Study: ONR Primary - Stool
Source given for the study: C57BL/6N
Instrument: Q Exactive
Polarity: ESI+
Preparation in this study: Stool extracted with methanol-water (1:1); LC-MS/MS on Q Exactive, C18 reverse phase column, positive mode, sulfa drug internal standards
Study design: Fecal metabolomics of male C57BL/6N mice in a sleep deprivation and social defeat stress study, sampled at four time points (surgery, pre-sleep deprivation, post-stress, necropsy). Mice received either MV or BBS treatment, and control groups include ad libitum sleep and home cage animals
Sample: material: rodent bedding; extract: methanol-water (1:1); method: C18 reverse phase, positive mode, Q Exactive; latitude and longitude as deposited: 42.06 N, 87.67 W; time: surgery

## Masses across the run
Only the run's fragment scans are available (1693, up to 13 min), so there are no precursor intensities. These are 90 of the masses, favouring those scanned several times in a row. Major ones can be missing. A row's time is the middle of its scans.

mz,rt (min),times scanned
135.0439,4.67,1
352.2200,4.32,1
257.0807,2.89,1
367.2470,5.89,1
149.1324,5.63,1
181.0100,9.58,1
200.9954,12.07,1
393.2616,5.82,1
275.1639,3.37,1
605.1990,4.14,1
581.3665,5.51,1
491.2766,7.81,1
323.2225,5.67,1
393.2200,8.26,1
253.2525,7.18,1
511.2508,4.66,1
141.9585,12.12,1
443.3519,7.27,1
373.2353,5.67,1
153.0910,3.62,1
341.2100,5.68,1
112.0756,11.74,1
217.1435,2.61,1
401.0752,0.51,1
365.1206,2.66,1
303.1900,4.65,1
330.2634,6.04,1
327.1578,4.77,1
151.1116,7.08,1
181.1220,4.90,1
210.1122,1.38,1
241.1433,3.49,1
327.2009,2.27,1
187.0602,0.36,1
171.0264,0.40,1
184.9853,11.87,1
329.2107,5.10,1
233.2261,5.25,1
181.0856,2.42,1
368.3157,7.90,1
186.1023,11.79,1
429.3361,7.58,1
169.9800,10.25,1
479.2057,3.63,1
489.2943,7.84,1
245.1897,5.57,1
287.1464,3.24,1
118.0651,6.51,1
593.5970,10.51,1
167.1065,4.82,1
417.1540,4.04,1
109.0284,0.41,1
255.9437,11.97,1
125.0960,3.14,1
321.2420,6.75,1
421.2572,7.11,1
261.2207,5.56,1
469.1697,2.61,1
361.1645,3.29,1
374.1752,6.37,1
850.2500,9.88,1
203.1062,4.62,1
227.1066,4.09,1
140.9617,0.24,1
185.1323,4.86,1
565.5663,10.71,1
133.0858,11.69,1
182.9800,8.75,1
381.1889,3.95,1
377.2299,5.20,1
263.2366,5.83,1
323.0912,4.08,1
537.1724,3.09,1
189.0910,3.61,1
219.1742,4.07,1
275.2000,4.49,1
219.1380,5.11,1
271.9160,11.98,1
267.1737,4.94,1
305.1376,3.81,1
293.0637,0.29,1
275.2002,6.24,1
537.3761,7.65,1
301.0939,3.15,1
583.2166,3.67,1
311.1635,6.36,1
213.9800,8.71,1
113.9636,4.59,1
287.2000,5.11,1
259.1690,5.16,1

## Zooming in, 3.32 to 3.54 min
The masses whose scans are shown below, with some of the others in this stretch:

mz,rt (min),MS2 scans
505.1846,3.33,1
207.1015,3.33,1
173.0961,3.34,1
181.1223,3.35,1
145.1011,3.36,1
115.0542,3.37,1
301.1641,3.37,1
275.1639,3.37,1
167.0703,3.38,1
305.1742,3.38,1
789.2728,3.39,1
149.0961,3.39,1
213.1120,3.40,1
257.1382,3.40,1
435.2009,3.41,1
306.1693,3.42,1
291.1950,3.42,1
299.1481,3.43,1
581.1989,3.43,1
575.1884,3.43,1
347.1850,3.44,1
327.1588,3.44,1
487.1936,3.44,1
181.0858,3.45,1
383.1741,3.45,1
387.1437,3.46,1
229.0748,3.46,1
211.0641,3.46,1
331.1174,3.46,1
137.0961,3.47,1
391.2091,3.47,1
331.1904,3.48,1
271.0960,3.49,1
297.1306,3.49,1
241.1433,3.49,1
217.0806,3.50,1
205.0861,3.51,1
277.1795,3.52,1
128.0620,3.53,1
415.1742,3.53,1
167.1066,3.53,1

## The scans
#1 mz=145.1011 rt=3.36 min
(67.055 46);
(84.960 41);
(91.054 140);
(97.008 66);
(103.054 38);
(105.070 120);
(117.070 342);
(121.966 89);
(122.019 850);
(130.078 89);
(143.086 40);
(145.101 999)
Composition C11H13+; not identified further.

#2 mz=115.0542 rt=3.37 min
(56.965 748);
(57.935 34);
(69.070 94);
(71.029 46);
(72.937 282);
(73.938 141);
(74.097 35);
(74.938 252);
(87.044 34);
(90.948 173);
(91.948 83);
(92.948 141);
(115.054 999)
Best ion formula, uncertain: C9H7+. This ion alone may not settle the call. Some main peaks are unassigned, so the spectrum may be mixed.

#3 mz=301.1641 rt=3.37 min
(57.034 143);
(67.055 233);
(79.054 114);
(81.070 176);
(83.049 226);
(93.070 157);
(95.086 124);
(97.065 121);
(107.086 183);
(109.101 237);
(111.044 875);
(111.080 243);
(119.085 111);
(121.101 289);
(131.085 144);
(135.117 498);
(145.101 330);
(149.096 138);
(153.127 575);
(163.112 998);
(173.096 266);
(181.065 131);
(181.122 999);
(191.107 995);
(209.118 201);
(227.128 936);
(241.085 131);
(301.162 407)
Best ion formula, uncertain: C15H25O6+.
Peaks: 301.162 precursor; 227.128 C12H19O4+ loss of C3H6O2; 209.118 C12H17O3+ loss of C3H8O3; 191.107 C12H15O2+; 181.122 C11H17O2+; 173.096 C12H13O+; 163.112 C11H15O+; 153.127 C10H17O+; 149.096 C10H13O+; 145.101 C11H13+; 135.117 C10H15+; 131.085 C10H11+; 121.101 C9H13+; 119.085 C9H11+; 111.080 C7H11O+; 111.044 C6H7O2+; 109.101 C8H13+; 107.086 C8H11+; 97.065 C6H9O+; 95.086 C7H11+; 93.070 C7H9+; 83.049 C5H7O+; 81.070 C6H9+; 79.054 C6H7+; 67.055 C5H7+; 57.034 C3H5O+

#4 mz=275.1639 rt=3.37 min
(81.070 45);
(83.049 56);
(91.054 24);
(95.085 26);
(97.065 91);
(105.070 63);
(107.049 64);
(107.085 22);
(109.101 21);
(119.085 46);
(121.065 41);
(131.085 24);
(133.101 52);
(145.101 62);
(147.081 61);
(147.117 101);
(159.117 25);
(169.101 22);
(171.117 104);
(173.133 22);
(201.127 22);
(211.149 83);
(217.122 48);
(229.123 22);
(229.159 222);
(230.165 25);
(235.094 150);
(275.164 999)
Tentatively CC12CCCC3(OC1=O)C2CC=C1CC(=O)CCC13C or a related isomer (C17H22O3, [M+H]+).
Ranked candidates for C17H22O3 [M+H]+: CC12CCCC3(OC1=O)C2CC=C1CC(=O)CCC13C 19%; CC1(C(=O)O)CCCC2(C)C3=CC(=O)CCC3=CCC12 7%; CC12CCC(=O)C=C1CCC1C2=CCCC1(C)C(=O)O 6%; CC1C(=O)CCC2(C)C1=CCC1(C(=O)O)CCCC=C21 5%; none of these 63%
Peaks: 275.164 precursor; 229.159 C16H21O+ loss of CH2O2; 229.123 C15H17O2+ loss of C2H6O; 217.122 C14H17O2+ loss of C3H6O; 211.149 C16H19+ loss of CH2O2 + H2O; 201.127 C14H17O+ loss of C3H6O2; 173.133 C13H17+; 171.117 C13H15+; 169.101 C13H13+; 159.117 C12H15+; 147.117 C11H15+; 147.081 C10H11O+; 145.101 C11H13+; 133.101 C10H13+; 131.085 C10H11+; 121.065 C8H9O+; 119.085 C9H11+; 109.101 C8H13+; 107.085 C8H11+; 107.049 C7H7O+; 105.070 C8H9+; 97.065 C6H9O+; 95.085 C7H11+; 91.054 C7H7+; 83.049 C5H7O+; 81.070 C6H9+

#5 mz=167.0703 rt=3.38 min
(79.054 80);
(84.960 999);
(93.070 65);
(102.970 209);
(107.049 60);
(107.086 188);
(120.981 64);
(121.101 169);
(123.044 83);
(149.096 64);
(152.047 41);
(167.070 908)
Composition C9H11O3+; not identified further. Some main peaks are unassigned, so the spectrum may be mixed.

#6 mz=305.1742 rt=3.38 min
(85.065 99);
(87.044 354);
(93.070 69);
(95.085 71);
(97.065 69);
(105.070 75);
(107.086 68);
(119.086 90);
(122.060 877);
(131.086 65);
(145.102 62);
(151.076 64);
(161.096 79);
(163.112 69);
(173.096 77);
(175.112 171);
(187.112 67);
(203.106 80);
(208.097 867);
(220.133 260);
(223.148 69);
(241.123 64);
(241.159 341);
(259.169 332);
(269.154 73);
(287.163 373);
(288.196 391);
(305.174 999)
Best ion formula, uncertain: C18H25O4+.

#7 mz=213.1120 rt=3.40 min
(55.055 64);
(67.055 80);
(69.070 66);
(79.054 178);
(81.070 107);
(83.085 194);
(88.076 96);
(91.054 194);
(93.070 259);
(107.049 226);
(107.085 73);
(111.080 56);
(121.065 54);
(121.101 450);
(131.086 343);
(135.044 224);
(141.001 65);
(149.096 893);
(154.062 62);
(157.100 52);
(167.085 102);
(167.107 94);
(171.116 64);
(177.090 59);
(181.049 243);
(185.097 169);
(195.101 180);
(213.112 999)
Composition C11H17O4+; not identified further.
Peaks: 213.112 precursor; 195.101 C11H15O3+ loss of H2O; 177.090 C11H13O2+ loss of 2 H2O; 167.107 C10H15O2+ loss of CH2O2; 149.096 C10H13O+ loss of CH2O2 + H2O; 135.044 C8H7O2+; 131.086 C10H11+; 121.101 C9H13+ loss of C2H4O4; 121.065 C8H9O+ loss of C3H8O3; 111.080 C7H11O+; 107.085 C8H11+; 107.049 C7H7O+; 93.070 C7H9+; 91.054 C7H7+; 83.085 C6H11+; 81.070 C6H9+; 79.054 C6H7+; 69.070 C5H9+; 67.055 C5H7+; 55.055 C4H7+

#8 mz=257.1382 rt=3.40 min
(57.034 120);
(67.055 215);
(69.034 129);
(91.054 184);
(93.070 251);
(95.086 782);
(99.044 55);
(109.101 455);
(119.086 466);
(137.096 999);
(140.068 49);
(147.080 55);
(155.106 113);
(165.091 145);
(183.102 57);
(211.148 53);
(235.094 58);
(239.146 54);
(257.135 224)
Composition C13H21O5+; not identified further.
Peaks: 257.135 precursor; 183.102 C10H15O3+ loss of C3H6O2; 165.091 C10H13O2+ loss of C3H8O3; 155.106 C9H15O2+; 147.080 C10H11O+; 137.096 C9H13O+; 119.086 C9H11+; 109.101 C8H13+; 99.044 C5H7O2+; 95.086 C7H11+; 93.070 C7H9+; 91.054 C7H7+; 69.034 C4H5O+; 67.055 C5H7+; 57.034 C3H5O+

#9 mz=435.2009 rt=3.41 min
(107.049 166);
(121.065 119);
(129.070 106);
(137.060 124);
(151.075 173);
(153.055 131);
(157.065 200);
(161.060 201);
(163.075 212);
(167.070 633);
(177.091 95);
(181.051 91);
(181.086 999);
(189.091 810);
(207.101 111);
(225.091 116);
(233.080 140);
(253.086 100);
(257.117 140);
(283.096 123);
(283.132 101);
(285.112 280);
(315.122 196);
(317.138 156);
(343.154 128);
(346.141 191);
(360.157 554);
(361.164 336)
Composition C23H31O8+; not identified further.
Peaks: 361.164 C20H25O6+ loss of C3H6O2; 360.157 C20H24O6+•; 346.141 C19H22O6+•; 343.154 C20H23O5+ loss of C3H8O3; 317.138 C18H21O5+; 315.122 C18H19O5+; 285.112 C17H17O4+; 283.132 C18H19O3+; 257.117 C16H17O3+; 233.080 C13H13O4+; 225.091 C15H13O2+; 207.101 C12H15O3+; 189.091 C12H13O2+; 181.086 C10H13O3+; 177.091 C11H13O2+; 167.070 C9H11O3+; 163.075 C10H11O2+; 161.060 C10H9O2+; 157.065 C11H9O+; 153.055 C8H9O3+; 151.075 C9H11O2+; 137.060 C8H9O2+; 129.070 C10H9+; 121.065 C8H9O+; 107.049 C7H7O+

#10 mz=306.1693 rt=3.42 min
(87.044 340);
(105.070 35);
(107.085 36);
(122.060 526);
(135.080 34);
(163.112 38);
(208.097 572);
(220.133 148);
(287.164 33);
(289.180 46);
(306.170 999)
Best ion formula, uncertain: C17H24NO4+.
Peaks: 306.170 precursor; 220.133 C13H18NO2+ loss of C4H6O2; 208.097 C11H14NO3+ loss of C6H10O; 163.112 C11H15O+; 135.080 C9H11O+; 122.060 C7H8NO+; 107.085 C8H11+; 105.070 C8H9+; 87.044 C4H7O2+

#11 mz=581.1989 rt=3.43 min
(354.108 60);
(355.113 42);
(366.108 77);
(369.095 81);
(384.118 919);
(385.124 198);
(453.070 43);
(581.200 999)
Best ion formula, uncertain: C29H34NaO11+.
Ranked candidates for C29H34O11 [M+Na]+: CC=C(C)C(=O)OC1c2cc(OC)c(OC)c(O)c2-c2c(cc3c(c2OC)OCO3)C(OC(C)=O)C(C)C1(C)O 12%; Schisantherin G, CC=C(C)C(=O)OC1c2cc(OC)c(OC)c(OC)c2-c2c(cc3c(c2O)OCO3)C(OC(C)=O)C(C)C1(C)O 3%; none of these 85%
Peaks: 581.200 precursor; 384.118 C19H21NaO7+•; 369.095 C18H18NaO7+

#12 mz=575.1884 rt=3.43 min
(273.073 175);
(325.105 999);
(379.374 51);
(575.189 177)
Best ion formula, uncertain: C30H32NaO10+.
Peaks: 575.189 precursor; 325.105 C17H18NaO5+; 273.073 C13H14NaO5+

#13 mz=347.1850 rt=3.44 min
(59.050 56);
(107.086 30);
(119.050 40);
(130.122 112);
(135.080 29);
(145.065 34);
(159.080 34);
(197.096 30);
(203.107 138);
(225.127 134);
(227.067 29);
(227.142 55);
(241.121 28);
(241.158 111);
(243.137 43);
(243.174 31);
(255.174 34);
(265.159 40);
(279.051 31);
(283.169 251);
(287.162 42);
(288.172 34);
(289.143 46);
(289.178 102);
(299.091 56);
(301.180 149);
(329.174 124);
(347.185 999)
Ion C20H27O5+, likely [M+H]+ of C20H26O5; structure open.
Peaks: 347.185 precursor; 329.174 C20H25O4+ loss of H2O; 301.180 C19H25O3+ loss of CH2O2; 289.143 C17H21O4+ loss of C3H6O; 288.172 C18H24O3+•; 283.169 C19H23O2+ loss of CH2O2 + H2O; 265.159 C19H21O+; 255.174 C18H23O+ loss of C2H4O4; 243.174 C17H23O+; 241.158 C17H21O+; 241.121 C16H17O2+; 225.127 C16H17O+; 203.107 C13H15O2+; 197.096 C14H13O+; 159.080 C11H11O+; 145.065 C10H9O+; 135.080 C9H11O+; 119.050 C8H7O+; 107.086 C8H11+; 59.050 C3H7O+

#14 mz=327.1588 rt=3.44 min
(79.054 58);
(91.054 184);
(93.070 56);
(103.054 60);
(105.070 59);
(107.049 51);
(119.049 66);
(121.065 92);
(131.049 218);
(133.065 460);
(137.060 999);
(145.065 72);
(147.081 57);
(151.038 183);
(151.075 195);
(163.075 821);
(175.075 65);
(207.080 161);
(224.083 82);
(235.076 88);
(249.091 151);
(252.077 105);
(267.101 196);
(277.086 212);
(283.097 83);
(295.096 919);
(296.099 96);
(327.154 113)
Composition C20H23O4+; not identified further.
Ranked candidates: CC=Cc1cc(OC)c2c(c1)C(C)C(c1ccc(O)c(OC)c1)O2 as [M+H]+ 7%; Secoisolariciresinol, COc1cc(CC(CO)C(CO)Cc2ccc(O)c(OC)c2)ccc1O as [M+H-2H2O]+ 3%; none of these 90%
Peaks: 283.097 C17H15O4+ loss of C3H8; 267.101 C17H15O3+ loss of C3H8O; 252.077 C16H12O3+•; 249.091 C17H13O2+; 207.080 C15H11O+; 175.075 C11H11O2+; 163.075 C10H11O2+; 151.075 C9H11O2+; 151.038 C8H7O3+; 147.081 C10H11O+; 145.065 C10H9O+; 137.060 C8H9O2+; 133.065 C9H9O+; 131.049 C9H7O+; 121.065 C8H9O+; 119.049 C8H7O+; 107.049 C7H7O+; 105.070 C8H9+; 103.054 C8H7+; 93.070 C7H9+; 91.054 C7H7+; 79.054 C6H7+

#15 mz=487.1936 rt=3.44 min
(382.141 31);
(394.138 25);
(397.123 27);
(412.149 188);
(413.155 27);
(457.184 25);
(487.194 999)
Ion C24H32NaO9+, likely [M+Na]+ of C24H32O9; structure open.
Ranked candidates for C24H32O9 [M+Na]+: COc1cc(C2Oc3c(OC)cc(CCCO)cc3C2CO)cc(OC)c1OC(CO)CO 49%; COc1cc(CC=Cc2cc(OC)c(OCC(O)CO)c(OC)c2)ccc1OCC(O)CO 6%; COc1cc(C2Oc3c(OC)cc(CCCO)cc3C2CO)cc(CO)c1OC(CO)CO 4%; none of these 41%
Peaks: 487.194 precursor; 457.184 C23H30NaO8+ loss of CH2O; 412.149 C21H25NaO7+•; 382.141 C22H22O6+•

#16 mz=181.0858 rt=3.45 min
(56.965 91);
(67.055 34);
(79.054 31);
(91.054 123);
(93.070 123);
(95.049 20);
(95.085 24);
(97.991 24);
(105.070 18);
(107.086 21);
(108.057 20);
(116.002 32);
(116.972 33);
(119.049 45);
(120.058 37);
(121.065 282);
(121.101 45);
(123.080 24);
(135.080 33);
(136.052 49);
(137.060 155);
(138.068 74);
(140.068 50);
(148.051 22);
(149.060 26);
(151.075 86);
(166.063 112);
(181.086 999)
Composition C10H13O3+; not identified further.
Peaks: 181.086 precursor; 166.063 C9H10O3+•; 151.075 C9H11O2+ loss of CH2O; 149.060 C9H9O2+ loss of CH4O; 138.068 C8H10O2+•; 137.060 C8H9O2+ loss of C2H4O; 136.052 C8H8O2+•; 135.080 C9H11O+ loss of CH2O2; 123.080 C8H11O+ loss of C2H2O2; 121.065 C8H9O+ loss of C2H4O2; 120.058 C8H8O+•; 119.049 C8H7O+ loss of C2H6O2; 107.086 C8H11+ loss of C2H2O3; 105.070 C8H9+ loss of C2H4O3; 95.085 C7H11+ loss of C3H2O3; 95.049 C6H7O+ loss of C4H6O2; 93.070 C7H9+ loss of C3H4O3; 91.054 C7H7+ loss of C3H6O3; 79.054 C6H7+; 67.055 C5H7+

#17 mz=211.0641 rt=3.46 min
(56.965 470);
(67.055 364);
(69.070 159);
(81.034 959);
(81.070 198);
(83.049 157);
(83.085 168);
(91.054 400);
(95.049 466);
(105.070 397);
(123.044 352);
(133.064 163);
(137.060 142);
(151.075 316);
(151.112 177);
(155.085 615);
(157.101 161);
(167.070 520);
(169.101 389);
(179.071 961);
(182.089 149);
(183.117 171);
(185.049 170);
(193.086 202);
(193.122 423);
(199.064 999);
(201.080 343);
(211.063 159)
Small ions: 105.070 C8H9+, 95.049 C6H7O+, 91.054 C7H7+, 83.085 C6H11+, 83.049 C5H7O+, 81.070 C6H9+, 81.034 C5H5O+, 69.070 C5H9+, 67.055 C5H7+. No formula scored well. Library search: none.

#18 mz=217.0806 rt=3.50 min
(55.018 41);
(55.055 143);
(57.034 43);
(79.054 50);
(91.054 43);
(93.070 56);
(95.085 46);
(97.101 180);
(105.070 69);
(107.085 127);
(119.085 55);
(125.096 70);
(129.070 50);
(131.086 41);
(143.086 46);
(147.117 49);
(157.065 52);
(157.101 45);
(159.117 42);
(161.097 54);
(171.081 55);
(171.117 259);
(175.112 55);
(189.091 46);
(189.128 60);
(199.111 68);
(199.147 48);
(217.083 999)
Small ions: 157.101 C12H13+, 131.086 C10H11+, 129.070 C10H9+, 105.070 C8H9+, 91.054 C7H7+, 79.054 C6H7+, 57.034 C3H5O+, 55.055 C4H7+, 55.018 C3H3O+. No formula scored well. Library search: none.

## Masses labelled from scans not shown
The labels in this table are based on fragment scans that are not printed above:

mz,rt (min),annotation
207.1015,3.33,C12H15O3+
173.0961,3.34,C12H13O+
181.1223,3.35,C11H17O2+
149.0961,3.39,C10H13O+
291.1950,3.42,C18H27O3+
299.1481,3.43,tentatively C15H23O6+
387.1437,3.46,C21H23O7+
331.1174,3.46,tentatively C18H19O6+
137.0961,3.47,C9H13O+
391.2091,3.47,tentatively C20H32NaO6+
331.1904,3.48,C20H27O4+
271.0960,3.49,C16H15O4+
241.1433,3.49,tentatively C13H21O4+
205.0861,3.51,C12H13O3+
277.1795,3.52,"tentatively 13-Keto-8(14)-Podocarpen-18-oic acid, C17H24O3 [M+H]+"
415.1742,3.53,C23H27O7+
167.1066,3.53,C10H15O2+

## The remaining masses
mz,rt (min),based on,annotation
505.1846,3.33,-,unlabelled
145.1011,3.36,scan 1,probably C11H13+
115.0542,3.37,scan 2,tentatively C9H7+ (the spectrum may be mixed)
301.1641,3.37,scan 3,tentatively C15H25O6+
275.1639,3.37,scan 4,"tentatively CC12CCCC3(OC1=O)C2CC=C1CC(=O)CCC13C or an isomer, C17H22O3 [M+H]+"
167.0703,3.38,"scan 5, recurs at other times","probably C9H11O3+ (the spectrum may be mixed) (perhaps background, or a peak's tail)"
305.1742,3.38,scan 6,tentatively C18H25O4+
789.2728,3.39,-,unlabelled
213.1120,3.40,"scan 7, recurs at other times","C11H17O4+ (perhaps background, or a peak's tail)"
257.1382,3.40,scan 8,C13H21O5+
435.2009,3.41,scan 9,C23H31O8+
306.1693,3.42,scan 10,tentatively C17H24NO4+
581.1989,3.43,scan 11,tentatively C29H34NaO11+
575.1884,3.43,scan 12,tentatively C30H32NaO10+
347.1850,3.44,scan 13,probably C20H26O5 [M+H]+
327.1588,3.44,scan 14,C20H23O4+
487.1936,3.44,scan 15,probably C24H32O9 [M+Na]+
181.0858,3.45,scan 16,C10H13O3+
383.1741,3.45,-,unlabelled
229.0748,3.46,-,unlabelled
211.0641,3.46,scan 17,unlabelled
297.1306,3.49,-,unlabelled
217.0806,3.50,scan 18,unlabelled
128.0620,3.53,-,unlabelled